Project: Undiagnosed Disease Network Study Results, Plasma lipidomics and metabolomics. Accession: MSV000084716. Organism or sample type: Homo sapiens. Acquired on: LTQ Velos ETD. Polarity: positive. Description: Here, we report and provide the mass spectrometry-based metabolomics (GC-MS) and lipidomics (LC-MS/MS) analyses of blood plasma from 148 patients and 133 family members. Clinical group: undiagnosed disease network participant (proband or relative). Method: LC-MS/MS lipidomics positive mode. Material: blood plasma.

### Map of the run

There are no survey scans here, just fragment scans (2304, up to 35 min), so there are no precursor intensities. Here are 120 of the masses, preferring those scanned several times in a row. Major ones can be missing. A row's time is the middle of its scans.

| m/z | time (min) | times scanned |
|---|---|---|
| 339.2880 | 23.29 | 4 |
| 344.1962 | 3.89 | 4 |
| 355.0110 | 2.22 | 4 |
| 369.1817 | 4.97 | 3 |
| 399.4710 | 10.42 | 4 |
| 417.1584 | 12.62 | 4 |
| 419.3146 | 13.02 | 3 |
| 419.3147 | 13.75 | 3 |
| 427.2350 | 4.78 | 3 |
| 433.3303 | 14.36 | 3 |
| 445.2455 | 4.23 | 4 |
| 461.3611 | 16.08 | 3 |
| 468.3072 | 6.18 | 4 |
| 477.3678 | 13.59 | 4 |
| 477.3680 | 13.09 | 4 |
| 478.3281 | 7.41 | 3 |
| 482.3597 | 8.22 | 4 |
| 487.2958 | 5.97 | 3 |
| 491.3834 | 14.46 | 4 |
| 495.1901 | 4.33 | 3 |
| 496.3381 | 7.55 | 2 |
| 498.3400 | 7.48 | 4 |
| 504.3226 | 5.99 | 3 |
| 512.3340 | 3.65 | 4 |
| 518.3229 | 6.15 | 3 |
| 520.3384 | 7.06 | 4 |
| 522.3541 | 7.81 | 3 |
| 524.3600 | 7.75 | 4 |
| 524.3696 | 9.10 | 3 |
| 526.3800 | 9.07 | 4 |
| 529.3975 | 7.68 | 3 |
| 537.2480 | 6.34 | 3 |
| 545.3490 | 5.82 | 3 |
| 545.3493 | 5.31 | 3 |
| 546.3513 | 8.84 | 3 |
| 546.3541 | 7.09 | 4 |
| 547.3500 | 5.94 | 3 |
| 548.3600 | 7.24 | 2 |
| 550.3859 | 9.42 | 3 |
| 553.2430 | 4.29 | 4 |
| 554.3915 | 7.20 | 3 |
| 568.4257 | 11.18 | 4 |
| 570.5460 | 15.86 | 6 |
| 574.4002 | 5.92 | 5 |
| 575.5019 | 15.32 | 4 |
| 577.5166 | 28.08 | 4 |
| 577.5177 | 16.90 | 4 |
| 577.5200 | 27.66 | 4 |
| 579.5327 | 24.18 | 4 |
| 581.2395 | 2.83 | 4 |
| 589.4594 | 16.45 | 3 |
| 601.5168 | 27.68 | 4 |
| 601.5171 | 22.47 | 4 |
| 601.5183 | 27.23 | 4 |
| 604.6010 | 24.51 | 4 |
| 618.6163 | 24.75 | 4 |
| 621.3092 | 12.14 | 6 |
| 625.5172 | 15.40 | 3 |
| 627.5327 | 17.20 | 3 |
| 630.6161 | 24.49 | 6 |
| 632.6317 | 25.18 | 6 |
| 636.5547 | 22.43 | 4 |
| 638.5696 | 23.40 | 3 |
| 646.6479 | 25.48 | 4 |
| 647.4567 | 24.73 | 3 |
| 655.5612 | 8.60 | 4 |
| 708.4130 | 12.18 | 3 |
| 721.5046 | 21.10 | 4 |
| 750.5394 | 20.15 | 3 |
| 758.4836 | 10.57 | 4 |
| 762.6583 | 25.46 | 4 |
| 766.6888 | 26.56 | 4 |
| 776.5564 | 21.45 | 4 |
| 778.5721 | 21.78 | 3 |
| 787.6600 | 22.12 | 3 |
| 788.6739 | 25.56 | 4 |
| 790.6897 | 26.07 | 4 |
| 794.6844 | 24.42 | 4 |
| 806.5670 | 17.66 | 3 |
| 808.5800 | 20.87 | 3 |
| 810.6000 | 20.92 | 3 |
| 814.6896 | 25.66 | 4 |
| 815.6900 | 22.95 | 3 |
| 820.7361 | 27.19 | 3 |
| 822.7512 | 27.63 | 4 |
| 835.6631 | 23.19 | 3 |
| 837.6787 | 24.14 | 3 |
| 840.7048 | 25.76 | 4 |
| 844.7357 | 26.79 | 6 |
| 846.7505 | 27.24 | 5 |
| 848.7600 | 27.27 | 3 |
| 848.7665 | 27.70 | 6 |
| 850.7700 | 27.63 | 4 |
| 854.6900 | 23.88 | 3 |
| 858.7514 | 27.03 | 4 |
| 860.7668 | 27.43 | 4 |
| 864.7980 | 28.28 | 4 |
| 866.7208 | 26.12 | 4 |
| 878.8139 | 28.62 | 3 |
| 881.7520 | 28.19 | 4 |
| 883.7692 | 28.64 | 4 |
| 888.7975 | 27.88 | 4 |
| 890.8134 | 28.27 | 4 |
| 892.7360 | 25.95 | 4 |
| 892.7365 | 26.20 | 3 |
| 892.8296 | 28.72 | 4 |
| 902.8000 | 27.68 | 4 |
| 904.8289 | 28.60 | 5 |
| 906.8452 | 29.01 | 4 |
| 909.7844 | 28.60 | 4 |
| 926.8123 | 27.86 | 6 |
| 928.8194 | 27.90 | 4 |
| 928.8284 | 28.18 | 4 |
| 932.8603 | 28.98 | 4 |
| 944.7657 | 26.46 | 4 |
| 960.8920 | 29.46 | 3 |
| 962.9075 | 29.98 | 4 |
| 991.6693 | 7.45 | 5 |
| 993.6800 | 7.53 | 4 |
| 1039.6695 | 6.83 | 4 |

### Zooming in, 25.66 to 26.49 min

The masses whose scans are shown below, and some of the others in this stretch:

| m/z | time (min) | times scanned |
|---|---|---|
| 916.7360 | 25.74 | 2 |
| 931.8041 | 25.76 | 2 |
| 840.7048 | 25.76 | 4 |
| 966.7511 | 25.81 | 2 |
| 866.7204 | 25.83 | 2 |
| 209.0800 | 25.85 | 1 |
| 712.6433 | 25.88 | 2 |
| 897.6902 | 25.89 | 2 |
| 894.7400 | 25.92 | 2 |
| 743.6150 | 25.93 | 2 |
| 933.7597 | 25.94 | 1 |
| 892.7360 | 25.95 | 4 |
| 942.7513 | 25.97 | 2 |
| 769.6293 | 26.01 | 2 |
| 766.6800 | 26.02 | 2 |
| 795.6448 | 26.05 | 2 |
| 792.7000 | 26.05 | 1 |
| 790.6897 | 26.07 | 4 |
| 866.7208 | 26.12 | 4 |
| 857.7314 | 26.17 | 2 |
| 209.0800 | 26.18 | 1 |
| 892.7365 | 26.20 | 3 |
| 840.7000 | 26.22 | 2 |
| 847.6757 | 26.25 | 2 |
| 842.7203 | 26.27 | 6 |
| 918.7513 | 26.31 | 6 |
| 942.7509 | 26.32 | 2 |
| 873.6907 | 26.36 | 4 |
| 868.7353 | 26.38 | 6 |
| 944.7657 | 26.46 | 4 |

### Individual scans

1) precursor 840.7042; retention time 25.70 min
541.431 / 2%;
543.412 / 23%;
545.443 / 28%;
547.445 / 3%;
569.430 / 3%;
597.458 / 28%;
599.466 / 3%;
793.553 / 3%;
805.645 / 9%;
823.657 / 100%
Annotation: Best ion formula, uncertain: C53H94NO6+. A better scan would help confirm this. Some main peaks are unassigned, so the spectrum may be mixed.

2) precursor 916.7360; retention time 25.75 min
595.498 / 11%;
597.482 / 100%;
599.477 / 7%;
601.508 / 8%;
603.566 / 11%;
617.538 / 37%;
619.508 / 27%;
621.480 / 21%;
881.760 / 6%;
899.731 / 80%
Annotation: Composition C59H98NO6+; not identified further. (p = 0.92) Likely class: Glycerolipids.

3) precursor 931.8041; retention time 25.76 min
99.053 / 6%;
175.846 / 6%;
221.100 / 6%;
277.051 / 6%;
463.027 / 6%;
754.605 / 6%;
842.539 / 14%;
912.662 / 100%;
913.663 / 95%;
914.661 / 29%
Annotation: Best ion formula, uncertain: C57H107N2O7+. This ion alone may not settle the call.

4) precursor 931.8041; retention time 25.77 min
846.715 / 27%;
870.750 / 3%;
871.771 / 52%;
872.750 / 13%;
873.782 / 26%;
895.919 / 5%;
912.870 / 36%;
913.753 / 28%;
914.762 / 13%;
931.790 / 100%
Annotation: Best ion formula, uncertain: C57H107N2O7+. This ion alone may not settle the call.

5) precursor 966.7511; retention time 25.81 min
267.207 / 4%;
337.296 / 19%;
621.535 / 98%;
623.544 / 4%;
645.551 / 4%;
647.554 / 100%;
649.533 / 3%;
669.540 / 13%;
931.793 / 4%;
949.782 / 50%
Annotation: Best ion formula, uncertain: C63H100NO6+. A better scan would help confirm this.

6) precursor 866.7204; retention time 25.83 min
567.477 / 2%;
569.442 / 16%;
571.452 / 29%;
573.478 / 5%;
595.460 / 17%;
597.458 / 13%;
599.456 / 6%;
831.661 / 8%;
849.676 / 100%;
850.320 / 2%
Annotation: Composition C55H96NO6+; not identified further. A better scan would help confirm this.

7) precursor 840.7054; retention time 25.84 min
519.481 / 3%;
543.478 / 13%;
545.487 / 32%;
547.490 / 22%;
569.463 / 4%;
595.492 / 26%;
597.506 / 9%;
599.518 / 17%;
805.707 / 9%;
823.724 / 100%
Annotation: Best ion formula, uncertain: C53H94NO6+. Some main peaks are unassigned, so the spectrum may be mixed.

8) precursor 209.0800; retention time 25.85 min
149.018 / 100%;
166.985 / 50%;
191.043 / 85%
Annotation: Best ion formula, uncertain: C11H13O4+. A better scan would help confirm this. Some main peaks are unassigned, so the spectrum may be mixed.

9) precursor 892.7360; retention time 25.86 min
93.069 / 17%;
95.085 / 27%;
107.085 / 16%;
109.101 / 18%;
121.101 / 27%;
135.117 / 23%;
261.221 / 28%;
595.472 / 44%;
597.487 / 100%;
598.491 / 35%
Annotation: [M+NH4]+ of TG 54:8, C57H94O6 (rule-based lipid annotation).

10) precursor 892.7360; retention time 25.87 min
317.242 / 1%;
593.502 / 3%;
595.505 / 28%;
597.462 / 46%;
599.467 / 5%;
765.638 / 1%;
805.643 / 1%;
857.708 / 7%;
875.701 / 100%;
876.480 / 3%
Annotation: Best ion formula, uncertain: C57H98NO6+.

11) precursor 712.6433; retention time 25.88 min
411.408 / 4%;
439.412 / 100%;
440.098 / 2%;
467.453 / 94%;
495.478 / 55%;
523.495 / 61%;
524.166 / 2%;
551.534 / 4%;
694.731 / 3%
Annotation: Best ion formula, uncertain: C43H86NO6+. A better scan would help confirm this.

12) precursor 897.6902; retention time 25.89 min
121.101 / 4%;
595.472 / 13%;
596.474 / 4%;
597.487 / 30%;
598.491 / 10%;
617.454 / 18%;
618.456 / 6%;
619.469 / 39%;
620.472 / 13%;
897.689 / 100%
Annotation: Appears at about the same time as scan 9, and the two masses fit one molecule, C57H94O6, as [M+NH4]+ there and [M+Na]+ here. That would make the ion C57H94NaO6+.

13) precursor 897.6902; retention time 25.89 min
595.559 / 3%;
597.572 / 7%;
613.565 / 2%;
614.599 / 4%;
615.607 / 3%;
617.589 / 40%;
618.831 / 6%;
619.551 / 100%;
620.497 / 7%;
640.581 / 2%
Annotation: Appears at about the same time as scan 9, and together they fit one molecule, C57H94O6, as [M+NH4]+ there and [M+Na]+ here. So this ion is probably C57H94NaO6+.

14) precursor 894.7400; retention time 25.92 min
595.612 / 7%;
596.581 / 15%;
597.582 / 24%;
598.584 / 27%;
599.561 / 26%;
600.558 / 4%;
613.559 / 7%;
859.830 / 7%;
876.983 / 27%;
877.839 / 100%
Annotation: Best ion formula, uncertain: C57H98NO6+. What was isolated is the M+2 isotope of that ion.

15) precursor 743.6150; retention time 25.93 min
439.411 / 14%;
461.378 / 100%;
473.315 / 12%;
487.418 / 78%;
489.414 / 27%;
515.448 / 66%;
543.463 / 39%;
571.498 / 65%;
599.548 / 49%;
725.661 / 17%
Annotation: Best ion formula, uncertain: C45H84NaO6+. A better scan would help confirm this.

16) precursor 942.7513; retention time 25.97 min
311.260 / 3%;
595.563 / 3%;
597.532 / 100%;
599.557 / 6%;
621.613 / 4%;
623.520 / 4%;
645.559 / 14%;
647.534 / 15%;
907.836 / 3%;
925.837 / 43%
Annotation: Best ion formula, uncertain: C61H100NO6+. (p = 0.68)

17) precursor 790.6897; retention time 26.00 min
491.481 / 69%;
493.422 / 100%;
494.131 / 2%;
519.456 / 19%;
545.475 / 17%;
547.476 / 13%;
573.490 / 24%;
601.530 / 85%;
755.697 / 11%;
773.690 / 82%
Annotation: Composition C49H92NO6+; not identified further. (p = 0.98) Likely class: Glycerolipids. A better scan would help confirm this.

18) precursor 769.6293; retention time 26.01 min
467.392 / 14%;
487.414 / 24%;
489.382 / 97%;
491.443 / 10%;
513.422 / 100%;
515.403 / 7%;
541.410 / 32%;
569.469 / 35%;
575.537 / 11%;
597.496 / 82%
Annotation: Composition C47H86NaO6+; not identified further. A better scan would help confirm this.

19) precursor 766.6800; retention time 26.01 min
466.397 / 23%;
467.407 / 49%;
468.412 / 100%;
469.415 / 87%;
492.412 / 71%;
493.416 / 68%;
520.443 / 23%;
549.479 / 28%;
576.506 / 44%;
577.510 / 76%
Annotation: Best ion formula, uncertain: C47H90NO6+. What was isolated is the M+2 isotope of that ion.

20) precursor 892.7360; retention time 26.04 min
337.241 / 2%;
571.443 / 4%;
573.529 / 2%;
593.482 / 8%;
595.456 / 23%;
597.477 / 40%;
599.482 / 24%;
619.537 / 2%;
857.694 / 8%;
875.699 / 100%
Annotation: Composition C57H98NO6+; not identified further.

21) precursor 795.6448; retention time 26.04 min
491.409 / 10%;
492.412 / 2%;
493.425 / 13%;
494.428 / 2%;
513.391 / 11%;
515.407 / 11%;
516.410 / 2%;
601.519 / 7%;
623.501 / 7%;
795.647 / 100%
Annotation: Best ion formula, uncertain: C49H88NaO6+.

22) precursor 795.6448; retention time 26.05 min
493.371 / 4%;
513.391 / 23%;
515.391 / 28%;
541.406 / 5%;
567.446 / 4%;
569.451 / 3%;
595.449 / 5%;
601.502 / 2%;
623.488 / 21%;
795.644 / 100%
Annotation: Best ion formula, uncertain: C49H88NaO6+. A better scan would help confirm this.

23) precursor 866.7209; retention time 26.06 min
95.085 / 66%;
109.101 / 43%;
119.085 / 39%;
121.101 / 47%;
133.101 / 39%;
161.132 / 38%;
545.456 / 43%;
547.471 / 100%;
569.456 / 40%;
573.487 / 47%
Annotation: Level 3: TG 52:7 | C55H92O6 | [M+NH4]+. Sum composition; the individual chains are not resolved.

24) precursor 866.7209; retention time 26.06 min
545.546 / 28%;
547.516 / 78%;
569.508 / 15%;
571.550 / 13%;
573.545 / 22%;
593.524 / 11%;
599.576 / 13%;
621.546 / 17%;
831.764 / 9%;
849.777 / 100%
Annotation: Best ion formula, uncertain: C55H96NO6+.

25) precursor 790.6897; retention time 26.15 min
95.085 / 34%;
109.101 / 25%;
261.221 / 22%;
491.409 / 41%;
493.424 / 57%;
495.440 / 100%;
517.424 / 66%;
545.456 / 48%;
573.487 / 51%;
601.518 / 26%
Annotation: triacylglycerol; TG 46:3; C49H88O6; [M+NH4]+. Sum composition; the individual chains are not resolved.

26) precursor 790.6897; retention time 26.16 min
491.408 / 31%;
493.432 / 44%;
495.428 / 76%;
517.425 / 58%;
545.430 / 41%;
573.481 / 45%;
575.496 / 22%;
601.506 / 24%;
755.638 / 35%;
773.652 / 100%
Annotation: Composition C49H92NO6+; not identified further.

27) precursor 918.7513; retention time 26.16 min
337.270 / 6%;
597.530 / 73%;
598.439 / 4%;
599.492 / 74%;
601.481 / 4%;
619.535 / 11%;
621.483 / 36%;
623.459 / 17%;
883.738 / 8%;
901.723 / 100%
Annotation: Best ion formula, uncertain: C59H100NO6+. A better scan would help confirm this. (p = 0.79)

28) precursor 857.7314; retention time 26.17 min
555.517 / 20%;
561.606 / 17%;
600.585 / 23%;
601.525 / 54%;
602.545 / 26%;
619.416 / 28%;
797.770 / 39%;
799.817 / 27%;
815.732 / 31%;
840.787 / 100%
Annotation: Best ion formula, uncertain: C53H97N2O6+. This ion alone may not settle the call.

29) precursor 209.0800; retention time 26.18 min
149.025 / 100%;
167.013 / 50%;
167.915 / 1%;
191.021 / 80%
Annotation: Best ion formula, uncertain: C11H13O4+. Some main peaks are unassigned, so the spectrum may be mixed.

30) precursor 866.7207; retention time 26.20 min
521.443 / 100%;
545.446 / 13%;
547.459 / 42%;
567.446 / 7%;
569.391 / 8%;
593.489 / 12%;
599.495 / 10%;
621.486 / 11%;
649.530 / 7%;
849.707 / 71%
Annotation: Best ion formula, uncertain: C55H96NO6+. (p = 0.84)

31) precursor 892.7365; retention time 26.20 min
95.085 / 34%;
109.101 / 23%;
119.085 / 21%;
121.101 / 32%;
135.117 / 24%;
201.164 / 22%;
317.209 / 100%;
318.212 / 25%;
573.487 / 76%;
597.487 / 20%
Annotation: triacylglycerol; TG 54:8; C57H94O6; [M+NH4]+. Only the total of carbons and double bonds is known.

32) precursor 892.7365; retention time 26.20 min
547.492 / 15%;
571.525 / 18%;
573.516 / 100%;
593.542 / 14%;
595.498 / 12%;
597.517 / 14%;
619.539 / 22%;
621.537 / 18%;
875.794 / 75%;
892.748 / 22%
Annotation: Best ion formula, uncertain: C57H98NO6+.

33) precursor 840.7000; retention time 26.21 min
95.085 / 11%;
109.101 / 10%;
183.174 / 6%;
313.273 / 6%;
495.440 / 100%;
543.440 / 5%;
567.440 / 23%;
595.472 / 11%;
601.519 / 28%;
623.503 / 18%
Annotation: Likely formula C53H90O6 ([M+NH4]+, ion C53H94NO6+). (p = 0.98) Likely class: Glycerolipids.

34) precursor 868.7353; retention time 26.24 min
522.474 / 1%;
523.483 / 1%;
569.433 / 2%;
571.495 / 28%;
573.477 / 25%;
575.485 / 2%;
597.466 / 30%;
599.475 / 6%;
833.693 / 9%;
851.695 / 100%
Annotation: Best ion formula, uncertain: C55H98NO6+.

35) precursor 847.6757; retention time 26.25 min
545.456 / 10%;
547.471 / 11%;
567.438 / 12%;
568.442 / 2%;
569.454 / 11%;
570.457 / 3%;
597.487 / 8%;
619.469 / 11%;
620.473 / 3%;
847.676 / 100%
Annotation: Likely formula C53H92O6 ([M+Na]+, ion C53H92NaO6+). (p = 0.98) Likely class: Glycerolipids.

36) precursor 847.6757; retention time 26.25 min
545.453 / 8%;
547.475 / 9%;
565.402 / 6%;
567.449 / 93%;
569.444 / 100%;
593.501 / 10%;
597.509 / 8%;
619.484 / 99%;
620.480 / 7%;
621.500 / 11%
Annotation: Composition C53H92NaO6+; not identified further. A better scan would help confirm this.

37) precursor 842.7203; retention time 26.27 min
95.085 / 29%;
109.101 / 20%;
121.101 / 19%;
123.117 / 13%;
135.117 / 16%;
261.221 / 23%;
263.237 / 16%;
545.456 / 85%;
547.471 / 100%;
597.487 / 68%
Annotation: Comes out with scan 35, and the two masses fit one molecule, C53H92O6, as [M+Na]+ there and [M+NH4]+ here. Level 3: TG 50:5 | C53H92O6 | [M+NH4]+. Only the total of carbons and double bonds is known.

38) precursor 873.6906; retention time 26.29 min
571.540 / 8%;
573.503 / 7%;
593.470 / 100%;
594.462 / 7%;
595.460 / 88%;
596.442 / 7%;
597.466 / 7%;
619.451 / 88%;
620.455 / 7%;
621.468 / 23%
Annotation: Best ion formula, uncertain: C55H94NaO6+. A better scan would help confirm this.

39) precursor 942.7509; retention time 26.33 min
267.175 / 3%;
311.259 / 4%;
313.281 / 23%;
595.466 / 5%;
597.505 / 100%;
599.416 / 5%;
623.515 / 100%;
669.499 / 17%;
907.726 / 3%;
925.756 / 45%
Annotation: Likely formula C61H96O6 ([M+NH4]+, ion C61H100NO6+). (p = 0.92) Likely class: Glycerolipids.

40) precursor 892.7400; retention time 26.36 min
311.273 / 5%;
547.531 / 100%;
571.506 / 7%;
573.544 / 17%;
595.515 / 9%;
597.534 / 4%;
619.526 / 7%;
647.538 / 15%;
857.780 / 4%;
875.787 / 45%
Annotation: Best ion formula, uncertain: C57H98NO6+. A better scan would help confirm this. (p = 0.74)

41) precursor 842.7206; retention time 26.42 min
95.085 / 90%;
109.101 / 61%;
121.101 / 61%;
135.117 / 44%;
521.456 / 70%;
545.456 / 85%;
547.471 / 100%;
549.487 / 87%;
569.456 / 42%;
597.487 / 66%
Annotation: Comes out with scan 35, and the two masses fit one molecule, C53H92O6, as [M+Na]+ there and [M+NH4]+ here. [M+NH4]+ of TG 50:5, C53H92O6 (rule-based lipid annotation).

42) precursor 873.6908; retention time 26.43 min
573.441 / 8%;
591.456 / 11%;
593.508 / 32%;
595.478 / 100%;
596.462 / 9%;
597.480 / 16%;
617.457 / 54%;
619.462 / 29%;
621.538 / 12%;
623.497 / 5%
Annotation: Best ion formula, uncertain: C55H94NaO6+. A better scan would help confirm this.

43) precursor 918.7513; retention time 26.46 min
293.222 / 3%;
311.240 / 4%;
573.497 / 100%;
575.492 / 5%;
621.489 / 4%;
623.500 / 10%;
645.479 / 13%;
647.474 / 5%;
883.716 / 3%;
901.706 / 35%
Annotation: Composition C59H100NO6+; not identified further. (p = 1.00) Likely class: Glycerolipids.

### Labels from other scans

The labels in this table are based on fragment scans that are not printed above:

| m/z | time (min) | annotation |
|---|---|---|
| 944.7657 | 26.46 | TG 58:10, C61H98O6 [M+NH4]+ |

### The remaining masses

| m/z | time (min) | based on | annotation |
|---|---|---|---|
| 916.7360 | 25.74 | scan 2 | C59H98NO6+ |
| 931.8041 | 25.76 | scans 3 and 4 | tentatively C57H107N2O7+ |
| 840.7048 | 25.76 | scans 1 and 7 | tentatively C53H94NO6+ (the spectrum may be mixed) |
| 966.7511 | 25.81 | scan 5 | tentatively C63H100NO6+ |
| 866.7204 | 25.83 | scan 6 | probably C55H96NO6+ |
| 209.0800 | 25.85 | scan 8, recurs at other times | tentatively C11H13O4+ (the spectrum may be mixed) (perhaps background, or a peak's tail) |
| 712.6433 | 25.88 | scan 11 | tentatively C43H86NO6+ |
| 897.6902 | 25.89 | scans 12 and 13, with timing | probably [M+Na]+ of the molecule that gives 892.7360 (TG 54:8) |
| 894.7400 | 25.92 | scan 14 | perhaps an isotope peak of C57H98NO6+ |
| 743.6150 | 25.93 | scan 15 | tentatively C45H84NaO6+ |
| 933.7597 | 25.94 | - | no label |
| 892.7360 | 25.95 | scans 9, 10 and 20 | TG 54:8, C57H94O6 [M+NH4]+ |
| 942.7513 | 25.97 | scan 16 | tentatively C61H100NO6+ |
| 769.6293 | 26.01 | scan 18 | probably C47H86NaO6+ |
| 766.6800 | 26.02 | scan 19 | perhaps an isotope peak of C47H90NO6+ |
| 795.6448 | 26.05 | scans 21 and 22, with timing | probably [M+Na]+ of the molecule that gives 790.6897 (TG 46:3) |
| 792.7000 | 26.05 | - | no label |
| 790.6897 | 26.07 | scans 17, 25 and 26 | TG 46:3, C49H88O6 [M+NH4]+ |
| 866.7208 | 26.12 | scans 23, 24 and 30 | TG 52:7, C55H92O6 [M+NH4]+ |
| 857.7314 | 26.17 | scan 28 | tentatively C53H97N2O6+ |
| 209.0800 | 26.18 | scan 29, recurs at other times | tentatively C11H13O4+ (the spectrum may be mixed) (perhaps background, or a peak's tail) |
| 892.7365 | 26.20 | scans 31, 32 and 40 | TG 54:8, C57H94O6 [M+NH4]+ |
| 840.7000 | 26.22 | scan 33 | probably C53H90O6 [M+NH4]+ |
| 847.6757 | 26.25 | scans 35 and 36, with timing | probably [M+Na]+ of the molecule that gives 842.7203 (TG 50:5) |
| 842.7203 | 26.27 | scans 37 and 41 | TG 50:5, C53H92O6 [M+NH4]+ |
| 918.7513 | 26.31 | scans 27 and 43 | tentatively C59H100NO6+ |
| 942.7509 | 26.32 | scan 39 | probably C61H96O6 [M+NH4]+ |
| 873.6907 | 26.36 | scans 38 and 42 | tentatively C55H94NaO6+ |
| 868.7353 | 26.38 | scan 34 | tentatively C55H98NO6+ |

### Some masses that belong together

- At 25.95 min, 2 masses probably come from one molecule, TG 54:8 (C57H94O6): 892.7360 [M+NH4]+ and 897.6902 [M+Na]+.
- At 26.07 min, 2 masses probably come from one molecule, TG 46:3 (C49H88O6): 790.6897 [M+NH4]+ and 795.6448 [M+Na]+.
- At 26.27 min, 2 masses probably come from one molecule, TG 50:5 (C53H92O6): 842.7203 [M+NH4]+ and 847.6757 [M+Na]+.